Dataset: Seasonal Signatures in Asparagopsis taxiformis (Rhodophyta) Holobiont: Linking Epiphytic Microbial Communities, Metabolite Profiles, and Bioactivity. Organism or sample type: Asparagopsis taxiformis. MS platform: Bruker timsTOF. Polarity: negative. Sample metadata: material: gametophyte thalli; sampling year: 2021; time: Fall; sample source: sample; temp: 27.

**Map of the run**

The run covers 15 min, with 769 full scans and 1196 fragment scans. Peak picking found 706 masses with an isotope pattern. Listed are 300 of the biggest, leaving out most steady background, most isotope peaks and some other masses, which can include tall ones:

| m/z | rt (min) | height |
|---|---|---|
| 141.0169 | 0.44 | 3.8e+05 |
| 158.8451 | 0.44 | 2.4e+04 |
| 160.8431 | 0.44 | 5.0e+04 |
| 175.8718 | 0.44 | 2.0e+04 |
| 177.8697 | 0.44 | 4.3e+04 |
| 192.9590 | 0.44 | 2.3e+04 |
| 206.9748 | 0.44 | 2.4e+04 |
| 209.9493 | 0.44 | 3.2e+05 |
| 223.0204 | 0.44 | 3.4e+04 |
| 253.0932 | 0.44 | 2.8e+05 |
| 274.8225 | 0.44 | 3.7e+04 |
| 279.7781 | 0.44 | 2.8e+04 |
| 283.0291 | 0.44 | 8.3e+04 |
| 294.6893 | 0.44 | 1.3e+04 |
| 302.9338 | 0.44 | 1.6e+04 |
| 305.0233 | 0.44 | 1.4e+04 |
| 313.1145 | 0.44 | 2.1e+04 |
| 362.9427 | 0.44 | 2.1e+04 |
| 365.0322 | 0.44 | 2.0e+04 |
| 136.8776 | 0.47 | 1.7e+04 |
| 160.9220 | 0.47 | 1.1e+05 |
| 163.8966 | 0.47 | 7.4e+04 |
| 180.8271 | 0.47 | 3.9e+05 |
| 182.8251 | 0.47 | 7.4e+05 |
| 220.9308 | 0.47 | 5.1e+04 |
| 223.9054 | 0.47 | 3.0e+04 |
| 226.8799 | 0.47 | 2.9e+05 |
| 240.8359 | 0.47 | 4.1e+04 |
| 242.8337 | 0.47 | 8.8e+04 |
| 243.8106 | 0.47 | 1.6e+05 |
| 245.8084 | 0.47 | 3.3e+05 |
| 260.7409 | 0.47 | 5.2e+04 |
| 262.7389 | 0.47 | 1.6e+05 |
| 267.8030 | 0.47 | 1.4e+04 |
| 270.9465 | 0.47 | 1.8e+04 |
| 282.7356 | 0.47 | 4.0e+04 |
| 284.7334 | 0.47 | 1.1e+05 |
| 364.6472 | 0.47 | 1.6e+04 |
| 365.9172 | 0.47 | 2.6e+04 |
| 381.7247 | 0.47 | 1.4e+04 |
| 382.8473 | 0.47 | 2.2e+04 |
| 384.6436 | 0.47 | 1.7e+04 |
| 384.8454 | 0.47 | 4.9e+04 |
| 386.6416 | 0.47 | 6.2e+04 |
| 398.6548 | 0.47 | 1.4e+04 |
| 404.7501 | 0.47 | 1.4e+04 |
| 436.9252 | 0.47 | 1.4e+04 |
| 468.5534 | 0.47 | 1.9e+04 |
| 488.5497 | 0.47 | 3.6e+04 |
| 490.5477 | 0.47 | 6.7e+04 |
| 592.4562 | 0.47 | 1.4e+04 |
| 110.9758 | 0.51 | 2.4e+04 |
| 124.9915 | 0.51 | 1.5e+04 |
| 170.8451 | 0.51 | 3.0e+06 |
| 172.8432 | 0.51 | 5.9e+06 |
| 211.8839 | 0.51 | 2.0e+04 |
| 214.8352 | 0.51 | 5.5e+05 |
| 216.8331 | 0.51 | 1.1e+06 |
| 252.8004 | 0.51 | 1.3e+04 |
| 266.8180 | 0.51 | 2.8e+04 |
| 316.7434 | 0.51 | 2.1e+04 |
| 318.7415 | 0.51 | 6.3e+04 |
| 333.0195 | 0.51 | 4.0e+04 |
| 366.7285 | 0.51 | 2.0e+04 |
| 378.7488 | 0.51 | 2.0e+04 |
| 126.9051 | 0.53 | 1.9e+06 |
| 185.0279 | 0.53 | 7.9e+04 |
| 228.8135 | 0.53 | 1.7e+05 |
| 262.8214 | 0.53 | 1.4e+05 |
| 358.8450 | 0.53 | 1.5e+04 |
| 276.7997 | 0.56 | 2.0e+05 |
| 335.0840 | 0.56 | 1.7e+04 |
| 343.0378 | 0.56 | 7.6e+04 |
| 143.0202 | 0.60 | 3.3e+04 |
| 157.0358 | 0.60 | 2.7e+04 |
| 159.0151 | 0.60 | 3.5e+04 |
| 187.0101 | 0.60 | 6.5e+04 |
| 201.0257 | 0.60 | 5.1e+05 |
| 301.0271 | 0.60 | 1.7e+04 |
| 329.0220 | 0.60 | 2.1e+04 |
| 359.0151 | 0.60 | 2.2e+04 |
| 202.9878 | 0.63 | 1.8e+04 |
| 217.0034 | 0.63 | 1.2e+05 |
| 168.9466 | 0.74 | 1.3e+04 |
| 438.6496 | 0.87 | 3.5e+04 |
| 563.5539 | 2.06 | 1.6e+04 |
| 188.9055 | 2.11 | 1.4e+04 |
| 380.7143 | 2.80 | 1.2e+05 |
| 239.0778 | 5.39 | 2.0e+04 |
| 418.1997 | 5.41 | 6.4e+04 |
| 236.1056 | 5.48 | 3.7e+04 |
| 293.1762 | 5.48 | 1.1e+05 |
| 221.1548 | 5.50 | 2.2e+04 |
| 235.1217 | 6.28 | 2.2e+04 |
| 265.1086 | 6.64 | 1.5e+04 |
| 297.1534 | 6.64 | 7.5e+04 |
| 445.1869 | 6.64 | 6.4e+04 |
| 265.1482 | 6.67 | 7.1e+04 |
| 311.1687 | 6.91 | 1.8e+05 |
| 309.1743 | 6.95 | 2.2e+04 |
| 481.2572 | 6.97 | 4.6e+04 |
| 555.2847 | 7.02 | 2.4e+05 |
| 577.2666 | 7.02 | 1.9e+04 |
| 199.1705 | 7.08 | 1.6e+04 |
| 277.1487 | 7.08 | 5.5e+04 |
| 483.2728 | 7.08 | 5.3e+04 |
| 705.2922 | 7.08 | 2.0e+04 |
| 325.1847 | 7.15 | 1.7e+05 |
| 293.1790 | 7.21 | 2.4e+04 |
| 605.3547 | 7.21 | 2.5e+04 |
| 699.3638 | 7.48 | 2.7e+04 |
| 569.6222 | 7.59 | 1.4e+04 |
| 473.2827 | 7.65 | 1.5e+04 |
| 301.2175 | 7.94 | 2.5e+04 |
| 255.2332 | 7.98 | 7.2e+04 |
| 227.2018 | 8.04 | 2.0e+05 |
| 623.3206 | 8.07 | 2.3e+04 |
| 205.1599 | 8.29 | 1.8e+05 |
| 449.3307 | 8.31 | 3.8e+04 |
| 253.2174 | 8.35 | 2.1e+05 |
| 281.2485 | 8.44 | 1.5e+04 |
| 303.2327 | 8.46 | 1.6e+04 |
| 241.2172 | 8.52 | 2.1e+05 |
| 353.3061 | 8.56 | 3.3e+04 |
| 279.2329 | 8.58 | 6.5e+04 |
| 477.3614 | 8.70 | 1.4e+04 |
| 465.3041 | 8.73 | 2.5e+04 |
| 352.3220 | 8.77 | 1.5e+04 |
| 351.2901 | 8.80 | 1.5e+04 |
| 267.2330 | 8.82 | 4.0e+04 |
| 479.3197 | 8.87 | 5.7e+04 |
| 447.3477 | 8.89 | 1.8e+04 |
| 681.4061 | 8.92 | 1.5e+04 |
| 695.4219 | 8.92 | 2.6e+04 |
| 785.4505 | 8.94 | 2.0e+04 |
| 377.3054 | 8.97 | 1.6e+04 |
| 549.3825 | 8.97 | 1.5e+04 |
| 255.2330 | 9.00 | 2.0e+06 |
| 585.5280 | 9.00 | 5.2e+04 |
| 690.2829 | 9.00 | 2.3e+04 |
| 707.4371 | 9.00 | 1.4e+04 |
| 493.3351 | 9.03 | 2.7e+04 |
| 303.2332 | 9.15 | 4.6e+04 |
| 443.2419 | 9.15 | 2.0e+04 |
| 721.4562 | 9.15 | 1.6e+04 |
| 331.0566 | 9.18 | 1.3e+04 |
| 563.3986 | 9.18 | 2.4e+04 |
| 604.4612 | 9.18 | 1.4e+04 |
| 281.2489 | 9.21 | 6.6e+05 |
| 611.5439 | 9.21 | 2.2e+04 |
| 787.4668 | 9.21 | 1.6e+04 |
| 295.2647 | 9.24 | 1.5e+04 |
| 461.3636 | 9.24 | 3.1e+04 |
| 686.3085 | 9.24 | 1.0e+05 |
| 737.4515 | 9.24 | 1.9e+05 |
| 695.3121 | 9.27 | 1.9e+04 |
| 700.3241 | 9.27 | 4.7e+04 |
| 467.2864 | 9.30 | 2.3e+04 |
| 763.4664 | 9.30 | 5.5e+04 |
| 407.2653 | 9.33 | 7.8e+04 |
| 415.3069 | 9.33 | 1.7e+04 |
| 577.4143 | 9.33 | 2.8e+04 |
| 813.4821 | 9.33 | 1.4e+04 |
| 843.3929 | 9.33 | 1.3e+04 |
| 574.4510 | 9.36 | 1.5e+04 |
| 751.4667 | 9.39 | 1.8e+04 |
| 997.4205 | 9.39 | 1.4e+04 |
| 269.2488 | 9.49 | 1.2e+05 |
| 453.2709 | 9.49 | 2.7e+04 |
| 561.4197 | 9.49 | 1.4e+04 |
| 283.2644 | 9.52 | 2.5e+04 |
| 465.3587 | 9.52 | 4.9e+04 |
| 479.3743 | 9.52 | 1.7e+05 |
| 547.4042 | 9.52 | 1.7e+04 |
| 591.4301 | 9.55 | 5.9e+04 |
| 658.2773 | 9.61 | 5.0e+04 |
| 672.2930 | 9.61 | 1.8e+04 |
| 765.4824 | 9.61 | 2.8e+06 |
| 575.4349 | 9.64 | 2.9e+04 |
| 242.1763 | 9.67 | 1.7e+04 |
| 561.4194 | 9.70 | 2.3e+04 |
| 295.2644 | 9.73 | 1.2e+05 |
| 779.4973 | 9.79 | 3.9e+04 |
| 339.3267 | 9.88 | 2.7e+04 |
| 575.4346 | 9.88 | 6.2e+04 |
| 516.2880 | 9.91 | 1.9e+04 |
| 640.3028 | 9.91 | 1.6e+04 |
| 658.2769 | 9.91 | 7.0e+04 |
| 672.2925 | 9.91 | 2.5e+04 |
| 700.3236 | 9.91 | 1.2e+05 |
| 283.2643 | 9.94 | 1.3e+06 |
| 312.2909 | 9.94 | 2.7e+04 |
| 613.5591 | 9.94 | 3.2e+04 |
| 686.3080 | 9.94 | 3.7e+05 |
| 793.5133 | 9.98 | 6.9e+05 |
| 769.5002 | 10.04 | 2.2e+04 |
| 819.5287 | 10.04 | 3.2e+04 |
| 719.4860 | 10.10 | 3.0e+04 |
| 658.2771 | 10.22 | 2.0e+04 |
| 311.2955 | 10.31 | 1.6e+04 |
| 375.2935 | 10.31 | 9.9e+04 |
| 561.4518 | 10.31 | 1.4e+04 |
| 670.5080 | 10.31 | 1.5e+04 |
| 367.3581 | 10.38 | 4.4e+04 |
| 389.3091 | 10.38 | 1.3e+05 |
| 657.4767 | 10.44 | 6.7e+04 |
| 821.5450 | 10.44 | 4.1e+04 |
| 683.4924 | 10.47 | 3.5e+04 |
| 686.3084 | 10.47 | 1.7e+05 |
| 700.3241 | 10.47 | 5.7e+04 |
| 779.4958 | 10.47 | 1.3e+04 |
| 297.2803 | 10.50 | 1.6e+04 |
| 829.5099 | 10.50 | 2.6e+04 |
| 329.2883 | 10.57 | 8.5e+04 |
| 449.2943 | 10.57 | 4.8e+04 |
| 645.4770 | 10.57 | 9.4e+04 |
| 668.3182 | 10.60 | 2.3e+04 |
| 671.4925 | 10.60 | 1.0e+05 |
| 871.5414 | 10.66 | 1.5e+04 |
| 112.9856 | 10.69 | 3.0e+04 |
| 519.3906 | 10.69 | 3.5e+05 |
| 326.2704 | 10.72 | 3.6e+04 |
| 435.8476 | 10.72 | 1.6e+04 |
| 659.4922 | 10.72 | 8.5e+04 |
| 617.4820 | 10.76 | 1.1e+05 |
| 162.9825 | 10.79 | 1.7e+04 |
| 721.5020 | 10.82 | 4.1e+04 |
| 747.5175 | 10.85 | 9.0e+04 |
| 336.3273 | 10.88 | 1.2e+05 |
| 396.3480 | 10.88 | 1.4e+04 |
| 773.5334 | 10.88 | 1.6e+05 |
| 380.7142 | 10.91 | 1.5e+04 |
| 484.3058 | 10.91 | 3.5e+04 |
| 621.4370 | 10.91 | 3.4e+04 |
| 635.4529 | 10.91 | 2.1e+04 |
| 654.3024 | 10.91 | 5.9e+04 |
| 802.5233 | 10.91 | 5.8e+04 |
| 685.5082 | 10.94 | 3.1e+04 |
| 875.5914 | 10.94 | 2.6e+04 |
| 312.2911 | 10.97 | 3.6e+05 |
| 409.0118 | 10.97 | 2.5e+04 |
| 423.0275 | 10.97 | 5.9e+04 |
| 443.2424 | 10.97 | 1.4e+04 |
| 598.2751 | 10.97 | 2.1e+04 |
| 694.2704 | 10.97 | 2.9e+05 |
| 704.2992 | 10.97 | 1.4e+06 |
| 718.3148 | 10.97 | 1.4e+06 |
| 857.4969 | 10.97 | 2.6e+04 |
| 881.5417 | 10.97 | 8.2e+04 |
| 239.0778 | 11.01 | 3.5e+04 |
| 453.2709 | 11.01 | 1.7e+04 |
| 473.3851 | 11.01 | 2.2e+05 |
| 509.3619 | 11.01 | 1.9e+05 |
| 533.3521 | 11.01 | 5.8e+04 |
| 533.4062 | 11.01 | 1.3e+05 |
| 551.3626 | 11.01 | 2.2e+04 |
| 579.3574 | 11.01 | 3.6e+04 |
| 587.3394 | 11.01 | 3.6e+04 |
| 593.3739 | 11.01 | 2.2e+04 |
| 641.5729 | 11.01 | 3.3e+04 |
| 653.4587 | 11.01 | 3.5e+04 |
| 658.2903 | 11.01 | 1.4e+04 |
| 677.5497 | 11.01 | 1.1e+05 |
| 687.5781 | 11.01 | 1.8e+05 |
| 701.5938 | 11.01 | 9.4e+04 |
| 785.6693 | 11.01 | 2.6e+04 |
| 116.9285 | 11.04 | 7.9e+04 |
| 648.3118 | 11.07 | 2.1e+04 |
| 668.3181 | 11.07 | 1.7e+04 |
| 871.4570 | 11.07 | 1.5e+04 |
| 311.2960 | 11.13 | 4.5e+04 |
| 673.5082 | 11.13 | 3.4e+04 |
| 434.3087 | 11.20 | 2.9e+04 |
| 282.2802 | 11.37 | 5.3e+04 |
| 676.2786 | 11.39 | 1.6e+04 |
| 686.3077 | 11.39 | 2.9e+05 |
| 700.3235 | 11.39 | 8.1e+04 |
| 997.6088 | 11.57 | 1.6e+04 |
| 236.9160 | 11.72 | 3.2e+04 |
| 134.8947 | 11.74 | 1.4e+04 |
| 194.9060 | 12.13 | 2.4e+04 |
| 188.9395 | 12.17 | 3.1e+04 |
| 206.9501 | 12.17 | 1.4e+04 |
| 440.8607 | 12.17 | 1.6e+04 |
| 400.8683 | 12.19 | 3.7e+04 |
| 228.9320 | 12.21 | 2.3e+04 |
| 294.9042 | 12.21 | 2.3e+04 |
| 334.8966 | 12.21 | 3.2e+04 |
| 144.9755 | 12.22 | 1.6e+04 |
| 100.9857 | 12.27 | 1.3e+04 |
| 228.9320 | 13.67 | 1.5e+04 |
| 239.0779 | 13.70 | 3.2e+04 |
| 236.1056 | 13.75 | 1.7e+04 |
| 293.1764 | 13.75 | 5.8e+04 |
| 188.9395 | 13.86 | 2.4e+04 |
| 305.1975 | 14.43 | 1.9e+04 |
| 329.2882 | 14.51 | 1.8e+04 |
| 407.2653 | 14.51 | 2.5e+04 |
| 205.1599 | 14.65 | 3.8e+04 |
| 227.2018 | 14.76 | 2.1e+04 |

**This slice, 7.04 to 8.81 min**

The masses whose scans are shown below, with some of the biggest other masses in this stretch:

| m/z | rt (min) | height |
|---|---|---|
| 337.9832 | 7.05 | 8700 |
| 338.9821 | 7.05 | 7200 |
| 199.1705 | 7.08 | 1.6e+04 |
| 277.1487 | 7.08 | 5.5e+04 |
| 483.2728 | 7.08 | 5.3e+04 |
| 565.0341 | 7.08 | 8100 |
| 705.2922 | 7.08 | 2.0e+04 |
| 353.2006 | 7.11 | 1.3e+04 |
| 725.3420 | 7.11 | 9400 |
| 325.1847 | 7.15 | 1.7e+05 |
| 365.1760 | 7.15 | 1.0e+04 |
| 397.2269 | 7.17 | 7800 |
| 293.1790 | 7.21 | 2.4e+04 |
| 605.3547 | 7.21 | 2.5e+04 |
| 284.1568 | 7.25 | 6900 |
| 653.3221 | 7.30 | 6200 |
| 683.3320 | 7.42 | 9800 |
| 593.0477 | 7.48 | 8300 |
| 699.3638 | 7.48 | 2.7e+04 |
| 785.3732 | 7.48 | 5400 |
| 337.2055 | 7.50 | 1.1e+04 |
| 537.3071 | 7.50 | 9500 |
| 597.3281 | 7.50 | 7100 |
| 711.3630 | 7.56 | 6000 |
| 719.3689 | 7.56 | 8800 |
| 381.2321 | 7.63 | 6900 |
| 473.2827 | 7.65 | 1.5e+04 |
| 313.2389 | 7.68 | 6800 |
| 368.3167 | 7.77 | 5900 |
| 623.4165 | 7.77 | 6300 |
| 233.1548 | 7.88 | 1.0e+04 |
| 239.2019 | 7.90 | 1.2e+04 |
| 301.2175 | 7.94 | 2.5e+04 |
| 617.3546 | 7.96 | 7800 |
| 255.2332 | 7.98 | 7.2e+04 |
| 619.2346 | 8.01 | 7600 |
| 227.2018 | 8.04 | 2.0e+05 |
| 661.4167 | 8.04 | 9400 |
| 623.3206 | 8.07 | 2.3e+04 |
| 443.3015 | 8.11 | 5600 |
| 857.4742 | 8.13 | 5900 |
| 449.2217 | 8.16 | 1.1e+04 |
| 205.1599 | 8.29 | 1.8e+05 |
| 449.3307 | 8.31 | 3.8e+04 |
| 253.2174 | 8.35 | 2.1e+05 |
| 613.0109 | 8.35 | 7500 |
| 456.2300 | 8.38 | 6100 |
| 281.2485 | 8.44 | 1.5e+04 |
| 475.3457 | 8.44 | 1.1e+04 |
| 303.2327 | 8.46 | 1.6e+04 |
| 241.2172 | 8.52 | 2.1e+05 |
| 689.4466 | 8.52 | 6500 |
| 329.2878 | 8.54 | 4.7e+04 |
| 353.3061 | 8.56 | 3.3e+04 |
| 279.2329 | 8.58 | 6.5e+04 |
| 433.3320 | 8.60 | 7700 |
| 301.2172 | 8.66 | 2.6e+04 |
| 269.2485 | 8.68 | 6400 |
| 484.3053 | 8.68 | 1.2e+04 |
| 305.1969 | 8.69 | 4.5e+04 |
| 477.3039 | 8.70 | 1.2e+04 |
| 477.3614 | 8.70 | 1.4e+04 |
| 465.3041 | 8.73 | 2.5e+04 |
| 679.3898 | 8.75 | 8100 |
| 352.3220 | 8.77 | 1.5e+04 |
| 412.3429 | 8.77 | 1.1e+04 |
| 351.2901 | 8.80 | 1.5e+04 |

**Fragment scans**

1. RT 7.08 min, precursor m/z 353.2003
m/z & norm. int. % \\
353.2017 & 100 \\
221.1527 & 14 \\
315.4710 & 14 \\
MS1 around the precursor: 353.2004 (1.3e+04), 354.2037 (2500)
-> Tentative composition C16H33O6S-. Another ion of the same compound would help confirm this.

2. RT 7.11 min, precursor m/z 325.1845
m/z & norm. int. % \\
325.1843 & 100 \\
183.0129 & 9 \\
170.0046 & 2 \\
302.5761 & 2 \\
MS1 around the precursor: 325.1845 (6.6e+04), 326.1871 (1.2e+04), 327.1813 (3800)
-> C18H29O3S-; most likely C18H30O3S as [M-H]-. No structure assigned. Class: Benzene and substituted derivatives. A better scan would help confirm this.
Assigned peaks: m/z 325.1843 precursor; m/z 183.0129 C8H7O3S-; m/z 170.0046 C7H6O3S-•
Structure candidates for C18H30O3S [M-H]-, most likely first: 4-dodecan-2-ylbenzenesulfonic acid, CCCCCCCCCCC(C)c1ccc(S(=O)(=O)O)cc1, p=16%; 4-dodecan-3-ylbenzenesulfonic acid, CCCCCCCCCC(CC)c1ccc(S(=O)(=O)O)cc1, p=11%; 4-dodecan-4-ylbenzenesulfonic acid, CCCCCCCCC(CCC)c1ccc(S(=O)(=O)O)cc1, p=5%; 4-dodecan-5-ylbenzenesulfonic acid, CCCCCCCC(CCCC)c1ccc(S(=O)(=O)O)cc1, p=3%; not listed, p=65%

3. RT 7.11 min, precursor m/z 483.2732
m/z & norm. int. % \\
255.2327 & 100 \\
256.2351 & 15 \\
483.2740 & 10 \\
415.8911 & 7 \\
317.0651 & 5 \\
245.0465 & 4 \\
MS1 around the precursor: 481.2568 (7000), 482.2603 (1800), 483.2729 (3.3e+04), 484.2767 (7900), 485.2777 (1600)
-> Tentatively the lipid LPG 16:0 (C22H45O9P, [M-H]-).
Assigned peaks: m/z 483.2740 precursor; m/z 255.2327 C16H31O2-

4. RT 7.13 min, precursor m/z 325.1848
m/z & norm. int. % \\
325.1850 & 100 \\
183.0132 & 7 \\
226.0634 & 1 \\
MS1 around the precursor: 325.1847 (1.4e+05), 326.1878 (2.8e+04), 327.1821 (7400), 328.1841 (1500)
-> C18H29O3S-; most likely C18H30O3S as [M-H]-. No structure assigned. Class: Benzene and substituted derivatives. A better scan would help confirm this.
Assigned peaks: m/z 325.1850 precursor; m/z 183.0132 C8H7O3S-
Structure candidates for C18H30O3S [M-H]-, most likely first: 4-dodecan-3-ylbenzenesulfonic acid, CCCCCCCCCC(CC)c1ccc(S(=O)(=O)O)cc1, p=17%; 4-dodecan-2-ylbenzenesulfonic acid, CCCCCCCCCCC(C)c1ccc(S(=O)(=O)O)cc1, p=7%; Dodecylbenzenesulfonic acid, CCCCCCCCCCCCc1ccc(S(=O)(=O)O)cc1, p=5%; not listed, p=71%

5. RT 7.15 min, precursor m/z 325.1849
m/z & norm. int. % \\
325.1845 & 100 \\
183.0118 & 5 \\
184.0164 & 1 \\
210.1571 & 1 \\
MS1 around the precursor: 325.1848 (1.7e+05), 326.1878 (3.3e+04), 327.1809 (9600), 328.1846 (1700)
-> Tentatively Dodecylbenzenesulfonic acid, CCCCCCCCCCCCc1ccc(S(=O)(=O)O)cc1 or a related isomer (C18H30O3S, [M-H]-). Class: Benzene and substituted derivatives.
Assigned peaks: m/z 325.1845 precursor; m/z 183.0118 C8H7O3S-
Structure candidates for C18H30O3S [M-H]-, most likely first: Dodecylbenzenesulfonic acid, CCCCCCCCCCCCc1ccc(S(=O)(=O)O)cc1, p=36%; 4-dodecan-3-ylbenzenesulfonic acid, CCCCCCCCCC(CC)c1ccc(S(=O)(=O)O)cc1, p=9%; 2-dodecylbenzenesulfonic acid, CCCCCCCCCCCCc1ccccc1S(=O)(=O)O, p=6%; 4-(4,6,8-trimethylnonan-2-yl)benzenesulfonic acid, CC(C)CC(C)CC(C)CC(C)c1ccc(S(=O)(=O)O)cc1, p=5%; not listed, p=44%

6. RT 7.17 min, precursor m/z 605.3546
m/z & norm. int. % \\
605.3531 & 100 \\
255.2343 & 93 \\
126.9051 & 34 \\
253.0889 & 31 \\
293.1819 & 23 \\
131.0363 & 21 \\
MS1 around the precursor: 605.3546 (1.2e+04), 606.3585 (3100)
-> Tentative composition C30H53O12-. A better scan would help confirm this.

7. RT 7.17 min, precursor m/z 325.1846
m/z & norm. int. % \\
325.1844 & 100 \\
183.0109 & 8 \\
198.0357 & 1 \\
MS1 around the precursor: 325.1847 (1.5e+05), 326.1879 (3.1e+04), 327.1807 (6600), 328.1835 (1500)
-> Composition C18H29O3S-; not identified further. A better scan would help confirm this.

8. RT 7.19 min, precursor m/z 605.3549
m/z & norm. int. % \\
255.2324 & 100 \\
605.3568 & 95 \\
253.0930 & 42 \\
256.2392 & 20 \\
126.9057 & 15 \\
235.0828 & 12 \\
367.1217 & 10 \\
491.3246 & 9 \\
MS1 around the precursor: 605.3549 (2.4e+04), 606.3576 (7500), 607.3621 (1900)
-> Tentative composition C30H53O12-. A better scan would help confirm this.
Assigned peaks: m/z 605.3568 precursor; m/z 491.3246 C25H47O9-; m/z 255.2324 C16H31O2-; m/z 253.0930 C9H17O8-; m/z 235.0828 C9H15O7-

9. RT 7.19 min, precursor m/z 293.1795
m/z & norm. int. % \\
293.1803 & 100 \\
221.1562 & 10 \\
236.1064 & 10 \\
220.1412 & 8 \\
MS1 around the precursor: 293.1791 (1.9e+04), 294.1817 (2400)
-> Composition C14H29O4S-; not identified further. A better scan would help confirm this.

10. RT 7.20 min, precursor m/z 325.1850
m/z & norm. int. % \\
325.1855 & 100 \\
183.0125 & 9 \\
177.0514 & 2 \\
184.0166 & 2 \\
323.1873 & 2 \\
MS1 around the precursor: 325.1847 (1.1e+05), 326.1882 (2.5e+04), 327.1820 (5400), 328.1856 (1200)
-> Likely Dodecylbenzenesulfonic acid, CCCCCCCCCCCCc1ccc(S(=O)(=O)O)cc1 or a close isomer (C18H30O3S, [M-H]-).
Assigned peaks: m/z 325.1855 precursor; m/z 183.0125 C8H7O3S-
Structure candidates for C18H30O3S [M-H]-, most likely first: Dodecylbenzenesulfonic acid, CCCCCCCCCCCCc1ccc(S(=O)(=O)O)cc1, p=48%; 4-dodecan-3-ylbenzenesulfonic acid, CCCCCCCCCC(CC)c1ccc(S(=O)(=O)O)cc1, p=10%; 2-dodecylbenzenesulfonic acid, CCCCCCCCCCCCc1ccccc1S(=O)(=O)O, p=5%; not listed, p=37%

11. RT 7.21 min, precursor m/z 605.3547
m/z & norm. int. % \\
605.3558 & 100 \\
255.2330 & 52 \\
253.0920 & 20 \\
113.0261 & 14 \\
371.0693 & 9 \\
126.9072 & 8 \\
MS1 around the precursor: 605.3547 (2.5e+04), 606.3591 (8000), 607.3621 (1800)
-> Tentative composition C30H53O12-.
Assigned peaks: m/z 605.3558 precursor; m/z 255.2330 C16H31O2-; m/z 253.0920 C9H17O8-

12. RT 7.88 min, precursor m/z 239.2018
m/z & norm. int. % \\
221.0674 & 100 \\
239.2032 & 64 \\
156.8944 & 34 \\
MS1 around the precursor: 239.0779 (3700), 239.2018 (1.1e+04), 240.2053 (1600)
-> Composition C15H27O2-; not identified further. A better scan would help confirm this. Much of the strong signal is not assigned to this ion.

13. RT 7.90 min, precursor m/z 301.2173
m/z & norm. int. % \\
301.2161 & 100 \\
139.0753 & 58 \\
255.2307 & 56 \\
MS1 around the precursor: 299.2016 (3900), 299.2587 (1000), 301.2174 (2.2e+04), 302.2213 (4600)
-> Composition C20H29O2-; not identified further. A better scan would help confirm this.

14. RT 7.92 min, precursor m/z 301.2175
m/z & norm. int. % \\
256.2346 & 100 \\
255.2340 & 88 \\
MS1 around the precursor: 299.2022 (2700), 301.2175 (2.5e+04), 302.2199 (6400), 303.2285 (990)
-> Tentative composition C20H29O2-. Much of the strong signal is not assigned to this ion.

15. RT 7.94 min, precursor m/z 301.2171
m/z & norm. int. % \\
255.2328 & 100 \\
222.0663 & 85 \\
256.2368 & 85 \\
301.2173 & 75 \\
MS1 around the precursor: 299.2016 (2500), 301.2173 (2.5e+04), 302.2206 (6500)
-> Tentative composition C20H29O2-. A better scan would help confirm this. Much of the strong signal is not assigned to this ion.

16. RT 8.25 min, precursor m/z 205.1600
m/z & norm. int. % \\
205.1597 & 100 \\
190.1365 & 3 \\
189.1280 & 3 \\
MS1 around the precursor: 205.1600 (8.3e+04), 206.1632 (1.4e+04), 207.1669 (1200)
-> Tentatively 2,4-di-tert-Butylphenol, CC(C)(C)c1ccc(O)c(C(C)(C)C)c1 (C14H22O, [M-H]-). Class: Benzene and substituted derivatives.
Assigned peaks: m/z 205.1597 precursor; m/z 190.1365 C13H18O-•; m/z 189.1280 C13H17O- (loss of CH4)
Structure candidates for C14H22O [M-H]-, most likely first: 2,4-di-tert-Butylphenol, CC(C)(C)c1ccc(O)c(C(C)(C)C)c1, p=54%; 2,6-Di-tert-butylphenol, CC(C)(C)c1cccc(C(C)(C)C)c1O, p=9%; 2,5-Di-tert-butylphenol, CC(C)(C)c1ccc(C(C)(C)C)c(O)c1, p=6%; not listed, p=31%

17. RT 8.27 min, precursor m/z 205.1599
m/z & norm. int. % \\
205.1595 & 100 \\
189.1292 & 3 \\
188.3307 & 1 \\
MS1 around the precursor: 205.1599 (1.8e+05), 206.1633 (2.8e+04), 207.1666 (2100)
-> C14H21O-; most likely C14H22O as [M-H]-. No structure assigned. A better scan would help confirm this.
Assigned peaks: m/z 205.1595 precursor; m/z 189.1292 C13H17O- (loss of CH4)
Structure candidates for C14H22O [M-H]-, most likely first: 2,4-di-tert-Butylphenol, CC(C)(C)c1ccc(O)c(C(C)(C)C)c1, p=27%; 2,6-Di-tert-butylphenol, CC(C)(C)c1cccc(C(C)(C)C)c1O, p=4%; 2,5-Di-tert-butylphenol, CC(C)(C)c1ccc(C(C)(C)C)c(O)c1, p=3%; not listed, p=66%

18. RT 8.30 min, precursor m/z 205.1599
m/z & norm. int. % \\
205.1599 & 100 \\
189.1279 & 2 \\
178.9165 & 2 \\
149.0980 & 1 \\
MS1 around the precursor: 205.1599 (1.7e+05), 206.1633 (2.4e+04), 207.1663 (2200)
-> C14H21O-; most likely C14H22O as [M-H]-. No structure assigned.
Assigned peaks: m/z 205.1599 precursor; m/z 189.1279 C13H17O- (loss of CH4); m/z 149.0980 C10H13O- (loss of C4H8)

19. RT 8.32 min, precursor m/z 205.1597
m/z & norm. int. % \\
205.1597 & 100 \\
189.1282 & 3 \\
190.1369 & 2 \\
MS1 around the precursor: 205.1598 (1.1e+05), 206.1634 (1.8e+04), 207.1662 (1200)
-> Tentatively 2,4-di-tert-Butylphenol, CC(C)(C)c1ccc(O)c(C(C)(C)C)c1 (C14H22O, [M-H]-). Class: Benzene and substituted derivatives.
Assigned peaks: m/z 205.1597 precursor; m/z 190.1369 C13H18O-•; m/z 189.1282 C13H17O- (loss of CH4)
Structure candidates for C14H22O [M-H]-, most likely first: 2,4-di-tert-Butylphenol, CC(C)(C)c1ccc(O)c(C(C)(C)C)c1, p=54%; 2,6-Di-tert-butylphenol, CC(C)(C)c1cccc(C(C)(C)C)c1O, p=9%; 2,5-Di-tert-butylphenol, CC(C)(C)c1ccc(C(C)(C)C)c(O)c1, p=6%; not listed, p=31%

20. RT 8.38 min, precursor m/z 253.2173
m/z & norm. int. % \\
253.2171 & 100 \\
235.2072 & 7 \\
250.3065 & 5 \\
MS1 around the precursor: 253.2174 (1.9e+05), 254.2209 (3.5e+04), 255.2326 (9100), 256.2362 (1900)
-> C16H29O2-; most likely C16H30O2 as [M-H]-. No structure assigned. Class: Fatty Acyls. A better scan would help confirm this.
Assigned peaks: m/z 253.2171 precursor; m/z 235.2072 C16H27O- (loss of H2O)

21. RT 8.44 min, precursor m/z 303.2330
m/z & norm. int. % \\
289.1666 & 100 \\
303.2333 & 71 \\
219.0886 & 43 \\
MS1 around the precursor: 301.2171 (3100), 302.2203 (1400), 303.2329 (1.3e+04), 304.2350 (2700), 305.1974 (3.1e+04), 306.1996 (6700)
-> Tentative composition C20H31O2-. Much of the strong signal is not assigned to this ion.

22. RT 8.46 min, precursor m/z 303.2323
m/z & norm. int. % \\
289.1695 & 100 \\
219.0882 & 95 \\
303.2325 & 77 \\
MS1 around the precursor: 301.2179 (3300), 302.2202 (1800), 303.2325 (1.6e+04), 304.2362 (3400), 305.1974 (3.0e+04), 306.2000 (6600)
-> Tentative composition C20H31O2-. Much of the strong signal is not assigned to this ion.

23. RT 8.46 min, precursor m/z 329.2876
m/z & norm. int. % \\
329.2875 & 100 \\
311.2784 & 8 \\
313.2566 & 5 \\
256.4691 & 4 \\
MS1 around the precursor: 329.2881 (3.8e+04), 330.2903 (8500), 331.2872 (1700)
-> Tentative composition C20H41OS-. A better scan would help confirm this.
Assigned peaks: m/z 329.2875 precursor; m/z 313.2566 C19H37OS- (loss of CH4); m/z 311.2784 C20H39S- (loss of H2O)

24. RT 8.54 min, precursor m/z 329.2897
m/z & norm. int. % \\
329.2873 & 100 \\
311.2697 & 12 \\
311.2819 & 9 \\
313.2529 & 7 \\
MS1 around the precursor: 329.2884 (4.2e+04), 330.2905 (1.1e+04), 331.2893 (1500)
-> Tentative composition C20H41OS-. A better scan would help confirm this.

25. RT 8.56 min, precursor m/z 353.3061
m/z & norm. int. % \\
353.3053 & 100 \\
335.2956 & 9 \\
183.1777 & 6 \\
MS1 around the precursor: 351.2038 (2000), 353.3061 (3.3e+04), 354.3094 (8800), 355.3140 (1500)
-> Composition C22H41O3-; not identified further. Class: Fatty Acyls.
Assigned peaks: m/z 353.3053 precursor; m/z 335.2956 C22H39O2- (loss of H2O)
Structure candidates for C22H42O3 [M-H]-, most likely first: 12-oxodocosanoic acid, CCCCCCCCCCC(=O)CCCCCCCCCCC(=O)O, p=8%; not listed, p=92%

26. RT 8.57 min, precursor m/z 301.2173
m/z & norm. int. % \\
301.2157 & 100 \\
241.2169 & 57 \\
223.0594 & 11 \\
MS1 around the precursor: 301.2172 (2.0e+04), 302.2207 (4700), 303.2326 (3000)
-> Tentative composition C20H29O2-.

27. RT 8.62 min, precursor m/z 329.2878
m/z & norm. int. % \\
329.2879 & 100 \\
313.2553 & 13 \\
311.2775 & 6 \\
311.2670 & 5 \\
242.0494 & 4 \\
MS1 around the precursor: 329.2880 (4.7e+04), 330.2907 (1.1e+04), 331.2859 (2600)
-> Tentative composition C20H41OS-. A better scan would help confirm this.

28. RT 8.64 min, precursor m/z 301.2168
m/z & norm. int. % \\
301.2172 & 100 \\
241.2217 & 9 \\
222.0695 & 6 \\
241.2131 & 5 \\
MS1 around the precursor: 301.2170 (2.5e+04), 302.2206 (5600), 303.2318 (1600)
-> Composition C20H29O2-; not identified further. A better scan would help confirm this.

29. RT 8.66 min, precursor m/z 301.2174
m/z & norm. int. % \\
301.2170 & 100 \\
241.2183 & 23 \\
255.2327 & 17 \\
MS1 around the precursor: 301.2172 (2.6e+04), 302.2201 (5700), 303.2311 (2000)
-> Composition C20H29O2-; not identified further.

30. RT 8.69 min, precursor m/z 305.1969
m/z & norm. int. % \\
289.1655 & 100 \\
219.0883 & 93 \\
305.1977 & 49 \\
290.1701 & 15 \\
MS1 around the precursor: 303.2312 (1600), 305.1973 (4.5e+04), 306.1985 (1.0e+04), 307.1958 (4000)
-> Tentative composition C15H29O6-. A better scan would help confirm this.
Assigned peaks: m/z 305.1977 precursor; m/z 289.1655 C14H25O6- (loss of CH4); m/z 219.0883 C9H15O6- (loss of C6H14)

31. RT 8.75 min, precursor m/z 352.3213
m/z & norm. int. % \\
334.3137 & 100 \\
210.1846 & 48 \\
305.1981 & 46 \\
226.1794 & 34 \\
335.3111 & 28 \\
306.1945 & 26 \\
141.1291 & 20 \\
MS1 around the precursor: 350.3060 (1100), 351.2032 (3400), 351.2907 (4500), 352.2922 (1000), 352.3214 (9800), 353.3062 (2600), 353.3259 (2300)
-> Composition C22H42NO2-; not identified further. A better scan would help confirm this.

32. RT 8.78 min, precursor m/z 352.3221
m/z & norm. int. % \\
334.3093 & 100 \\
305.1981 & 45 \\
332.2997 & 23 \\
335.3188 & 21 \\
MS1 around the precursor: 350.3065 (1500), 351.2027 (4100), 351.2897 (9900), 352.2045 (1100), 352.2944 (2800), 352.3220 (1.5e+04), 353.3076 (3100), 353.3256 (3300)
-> Composition C22H42NO2-; not identified further. A better scan would help confirm this.

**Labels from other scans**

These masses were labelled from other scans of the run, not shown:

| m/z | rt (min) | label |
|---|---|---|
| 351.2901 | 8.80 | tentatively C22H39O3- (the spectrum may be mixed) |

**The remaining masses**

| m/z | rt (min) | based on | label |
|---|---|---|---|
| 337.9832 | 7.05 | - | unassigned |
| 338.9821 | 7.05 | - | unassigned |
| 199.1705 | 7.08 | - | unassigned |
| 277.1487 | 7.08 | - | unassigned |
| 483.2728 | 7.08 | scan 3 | tentatively LPG 16:0, C22H45O9P [M-H]- |
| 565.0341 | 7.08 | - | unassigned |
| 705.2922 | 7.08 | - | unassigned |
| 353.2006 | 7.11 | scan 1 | tentatively C16H33O6S- |
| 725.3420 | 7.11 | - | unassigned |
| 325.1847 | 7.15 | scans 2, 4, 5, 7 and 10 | likely Dodecylbenzenesulfonic acid or an isomer, C18H30O3S [M-H]-, usually a lab contaminant |
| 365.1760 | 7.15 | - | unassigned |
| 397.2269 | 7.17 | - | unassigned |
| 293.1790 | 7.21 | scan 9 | probably C14H29O4S- |
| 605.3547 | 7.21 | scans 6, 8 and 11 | tentatively C30H53O12- |
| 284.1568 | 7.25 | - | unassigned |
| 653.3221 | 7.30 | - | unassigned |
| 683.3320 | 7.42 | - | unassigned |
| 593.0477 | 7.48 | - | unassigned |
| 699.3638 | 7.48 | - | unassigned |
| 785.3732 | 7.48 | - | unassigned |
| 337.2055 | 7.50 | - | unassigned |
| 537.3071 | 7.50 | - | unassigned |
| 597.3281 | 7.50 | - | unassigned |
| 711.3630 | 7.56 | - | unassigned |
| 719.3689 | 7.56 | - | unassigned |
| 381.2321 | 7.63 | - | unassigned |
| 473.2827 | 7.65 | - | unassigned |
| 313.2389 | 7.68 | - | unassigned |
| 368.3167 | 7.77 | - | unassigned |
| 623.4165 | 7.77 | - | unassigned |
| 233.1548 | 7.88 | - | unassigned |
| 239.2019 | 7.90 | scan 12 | probably C15H27O2- (the spectrum may be mixed) |
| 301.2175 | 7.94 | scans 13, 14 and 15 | probably C20H29O2- |
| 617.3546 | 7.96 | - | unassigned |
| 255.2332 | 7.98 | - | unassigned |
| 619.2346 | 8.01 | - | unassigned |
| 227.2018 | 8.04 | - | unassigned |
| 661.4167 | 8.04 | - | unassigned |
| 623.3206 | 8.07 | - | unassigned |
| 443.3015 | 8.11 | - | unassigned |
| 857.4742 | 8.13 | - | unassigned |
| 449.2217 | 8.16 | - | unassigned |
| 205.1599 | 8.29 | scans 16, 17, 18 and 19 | tentatively 2,4-di-tert-Butylphenol, C14H22O [M-H]-, usually a lab contaminant |
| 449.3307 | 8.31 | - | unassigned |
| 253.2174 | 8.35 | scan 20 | probably C16H30O2 [M-H]- |
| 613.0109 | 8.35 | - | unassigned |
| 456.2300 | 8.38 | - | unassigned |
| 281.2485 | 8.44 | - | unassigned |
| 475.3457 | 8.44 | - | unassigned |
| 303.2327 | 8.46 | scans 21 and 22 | tentatively C20H31O2- (the spectrum may be mixed) |
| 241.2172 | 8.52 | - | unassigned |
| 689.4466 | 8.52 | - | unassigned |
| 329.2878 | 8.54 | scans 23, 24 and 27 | tentatively C20H41OS- |
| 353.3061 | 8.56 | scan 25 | C22H41O3- |
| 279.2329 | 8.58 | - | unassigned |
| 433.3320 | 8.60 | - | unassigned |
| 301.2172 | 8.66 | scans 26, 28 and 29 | tentatively C20H29O2- |
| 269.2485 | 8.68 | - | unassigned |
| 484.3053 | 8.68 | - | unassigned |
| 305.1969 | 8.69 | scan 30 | tentatively C15H29O6- |
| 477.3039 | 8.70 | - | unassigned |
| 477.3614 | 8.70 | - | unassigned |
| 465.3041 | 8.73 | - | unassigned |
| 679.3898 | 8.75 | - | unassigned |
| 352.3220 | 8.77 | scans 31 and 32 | probably C22H42NO2- |
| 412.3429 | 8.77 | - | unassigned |